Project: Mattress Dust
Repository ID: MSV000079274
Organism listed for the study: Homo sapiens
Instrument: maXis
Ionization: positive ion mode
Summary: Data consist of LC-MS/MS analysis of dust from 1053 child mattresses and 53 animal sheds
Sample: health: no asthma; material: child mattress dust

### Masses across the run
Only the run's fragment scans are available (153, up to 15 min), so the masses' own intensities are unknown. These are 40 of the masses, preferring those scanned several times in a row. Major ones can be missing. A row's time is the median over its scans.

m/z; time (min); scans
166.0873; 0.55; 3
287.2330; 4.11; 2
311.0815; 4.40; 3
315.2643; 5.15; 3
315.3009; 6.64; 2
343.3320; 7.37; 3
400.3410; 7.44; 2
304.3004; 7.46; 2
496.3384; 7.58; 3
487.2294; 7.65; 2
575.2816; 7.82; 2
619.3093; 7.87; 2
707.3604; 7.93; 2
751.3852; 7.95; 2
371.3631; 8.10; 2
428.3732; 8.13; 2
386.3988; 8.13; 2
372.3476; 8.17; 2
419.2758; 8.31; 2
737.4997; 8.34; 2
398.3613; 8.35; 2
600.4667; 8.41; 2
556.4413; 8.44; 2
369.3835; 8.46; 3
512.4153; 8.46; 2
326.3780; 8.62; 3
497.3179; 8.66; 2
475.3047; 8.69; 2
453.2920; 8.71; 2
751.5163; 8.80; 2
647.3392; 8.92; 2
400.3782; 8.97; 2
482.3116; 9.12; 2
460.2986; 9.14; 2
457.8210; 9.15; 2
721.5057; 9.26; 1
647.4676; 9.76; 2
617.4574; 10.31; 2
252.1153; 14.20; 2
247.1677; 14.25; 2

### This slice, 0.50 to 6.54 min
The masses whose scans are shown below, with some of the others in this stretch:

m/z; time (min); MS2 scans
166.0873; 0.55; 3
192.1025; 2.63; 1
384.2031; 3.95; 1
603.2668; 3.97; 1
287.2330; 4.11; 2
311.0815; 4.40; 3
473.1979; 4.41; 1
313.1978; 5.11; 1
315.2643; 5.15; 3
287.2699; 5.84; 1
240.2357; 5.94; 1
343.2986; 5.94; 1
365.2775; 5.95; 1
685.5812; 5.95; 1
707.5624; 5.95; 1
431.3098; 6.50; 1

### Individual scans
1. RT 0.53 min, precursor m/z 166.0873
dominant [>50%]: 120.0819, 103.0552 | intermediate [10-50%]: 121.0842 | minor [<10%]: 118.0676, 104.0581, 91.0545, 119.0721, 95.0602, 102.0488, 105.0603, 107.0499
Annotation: Tentatively Phenylalanine, NC(Cc1ccccc1)C(=O)O (C9H11NO2, [M+H]+). Estimated probability 0.66.
Possible structures for C9H11NO2 [M+H]+ (probability): Phenylalanine, NC(Cc1ccccc1)C(=O)O (0.66); something else (0.34)
Annotated peaks: 120.0819 C8H10N+ loss of CH2O2; 103.0552 C8H7+ loss of CH5NO2; 91.0545 C7H7+ loss of C2H5NO2

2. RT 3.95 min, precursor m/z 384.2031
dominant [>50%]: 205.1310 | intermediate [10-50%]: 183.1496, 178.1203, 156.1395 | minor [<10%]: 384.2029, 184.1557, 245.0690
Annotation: No formula scored well. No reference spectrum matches.

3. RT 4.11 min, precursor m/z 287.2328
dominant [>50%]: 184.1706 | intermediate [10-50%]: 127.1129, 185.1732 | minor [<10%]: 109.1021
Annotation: [M+H]+ of C15H30N2O3, probably carboxymethyl-dimethyl-[3-(octanoylamino)propyl]azanium, CCCCCCCC(=O)NCCC[N+](C)(C)CC(=O)[O-]. Estimated probability 0.82.
Possible structures for C15H30N2O3 [M+H]+ (probability): carboxymethyl-dimethyl-[3-(octanoylamino)propyl]azanium, CCCCCCCC(=O)NCCC[N+](C)(C)CC(=O)[O-] (0.82); something else (0.18)
Annotated peaks: 184.1706 C11H22NO+ loss of C4H9NO2; 127.1129 C8H15O+ loss of C7H16N2O2

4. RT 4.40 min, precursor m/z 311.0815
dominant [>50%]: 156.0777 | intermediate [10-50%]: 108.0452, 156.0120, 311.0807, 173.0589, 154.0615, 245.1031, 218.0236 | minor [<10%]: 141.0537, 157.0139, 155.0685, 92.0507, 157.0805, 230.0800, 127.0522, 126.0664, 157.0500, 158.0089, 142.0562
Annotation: [M+H]+ of C12H14N4O4S, probably Sulfadimethoxine, COc1cc(NS(=O)(=O)c2ccc(N)cc2)nc(OC)n1. Estimated probability 0.78. Likely class: Benzene and substituted derivatives.
Possible structures for C12H14N4O4S [M+H]+ (probability): Sulfadimethoxine, COc1cc(NS(=O)(=O)c2ccc(N)cc2)nc(OC)n1 (0.78); sulphamoprine, COc1cc(OC)nc(NS(=O)(=O)c2ccc(N)cc2)n1 (0.09); Sulfadoxine, COc1ncnc(NS(=O)(=O)c2ccc(N)cc2)c1OC (0.05); something else (0.08)
Annotated peaks: 311.0807 precursor; 245.1031 C12H13N4O2+ loss of H2O2S; 218.0236 C6H8N3O4S+ loss of C6H7N; 156.0777 C6H10N3O2+ loss of C6H5NO2S; 156.0120 C6H6NO2S+ loss of C6H9N3O2; 154.0615 C6H8N3O2+ loss of C6H7NO2S; 141.0537 C7H9O3+ loss of C5H6N4OS; 108.0452 C6H6NO+; 92.0507 C6H6N+

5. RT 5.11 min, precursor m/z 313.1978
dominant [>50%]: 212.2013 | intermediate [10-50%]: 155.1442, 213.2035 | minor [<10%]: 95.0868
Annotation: No formula scored well. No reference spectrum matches.

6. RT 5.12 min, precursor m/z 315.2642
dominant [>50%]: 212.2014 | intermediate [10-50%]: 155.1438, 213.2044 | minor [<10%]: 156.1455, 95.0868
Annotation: Tentatively 2-[3-(decanoylamino)propyl-dimethylazaniumyl]acetate, CCCCCCCCCC(=O)NCCC[N+](C)(C)CC(=O)[O-] (C17H34N2O3, [M+H]+). Estimated probability 0.54.
Possible structures for C17H34N2O3 [M+H]+ (probability): 2-[3-(decanoylamino)propyl-dimethylazaniumyl]acetate, CCCCCCCCCC(=O)NCCC[N+](C)(C)CC(=O)[O-] (0.54); something else (0.46)
Annotated peaks: 212.2014 C13H26NO+ loss of C4H9NO2; 155.1438 C10H19O+ loss of C7H16N2O2

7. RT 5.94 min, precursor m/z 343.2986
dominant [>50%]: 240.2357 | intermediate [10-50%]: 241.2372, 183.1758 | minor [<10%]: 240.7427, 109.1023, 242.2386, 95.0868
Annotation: Ion formula C19H39N2O3+; adduct and structure open. Some main peaks are unassigned, so the spectrum may be mixed.

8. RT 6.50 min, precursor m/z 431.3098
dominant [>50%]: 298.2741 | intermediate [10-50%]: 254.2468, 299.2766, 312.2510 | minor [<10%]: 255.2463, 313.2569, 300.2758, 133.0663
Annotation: Tentatively CCCCCCCCCCCCCC(=O)N(CCO)CCN(CC(=O)O)CC(=O)O or a related isomer (C22H42N2O6, [M+H]+). Estimated probability 0.68. Likely class: Carboxylic acids and derivatives.
Annotated peaks: 312.2510 C18H34NO3+ loss of C4H9NO3; 298.2741 C18H36NO2+ loss of C4H7NO4; 254.2468 C16H32NO+ loss of C6H11NO5

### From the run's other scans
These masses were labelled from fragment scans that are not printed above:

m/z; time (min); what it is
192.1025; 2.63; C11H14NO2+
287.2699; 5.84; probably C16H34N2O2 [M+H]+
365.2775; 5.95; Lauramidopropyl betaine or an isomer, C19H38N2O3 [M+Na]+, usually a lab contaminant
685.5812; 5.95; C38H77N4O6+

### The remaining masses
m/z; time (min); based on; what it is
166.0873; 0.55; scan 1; tentatively Phenylalanine, C9H11NO2 [M+H]+
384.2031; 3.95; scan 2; unassigned
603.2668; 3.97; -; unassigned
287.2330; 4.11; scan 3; likely carboxymethyl-dimethyl-[3-(octanoylamino)propyl]azanium, C15H30N2O3 [M+H]+, usually a lab contaminant
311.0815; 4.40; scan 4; likely Sulfadimethoxine, C12H14N4O4S [M+H]+, often an added standard
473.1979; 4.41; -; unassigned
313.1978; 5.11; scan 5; unassigned
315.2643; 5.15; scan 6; tentatively 2-[3-(decanoylamino)propyl-dimethylazaniumyl]acetate, C17H34N2O3 [M+H]+, usually a lab contaminant
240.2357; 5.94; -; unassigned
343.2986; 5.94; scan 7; probably C19H39N2O3+ (the spectrum may be mixed)
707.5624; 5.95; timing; probably [2M+Na]+ of the molecule that gives 365.2775 (Lauramidopropyl betaine or an isomer), usually a lab contaminant
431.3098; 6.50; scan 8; tentatively CCCCCCCCCCCCCC(=O)N(CCO)CCN(CC(=O)O)CC(=O)O or an isomer, C22H42N2O6 [M+H]+, usually a lab contaminant

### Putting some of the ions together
- At 5.95 min, 2 masses probably come from one molecule, Lauramidopropyl betaine or an isomer (C19H38N2O3), usually a lab contaminant: 365.2775 [M+Na]+ and 707.5624 [2M+Na]+.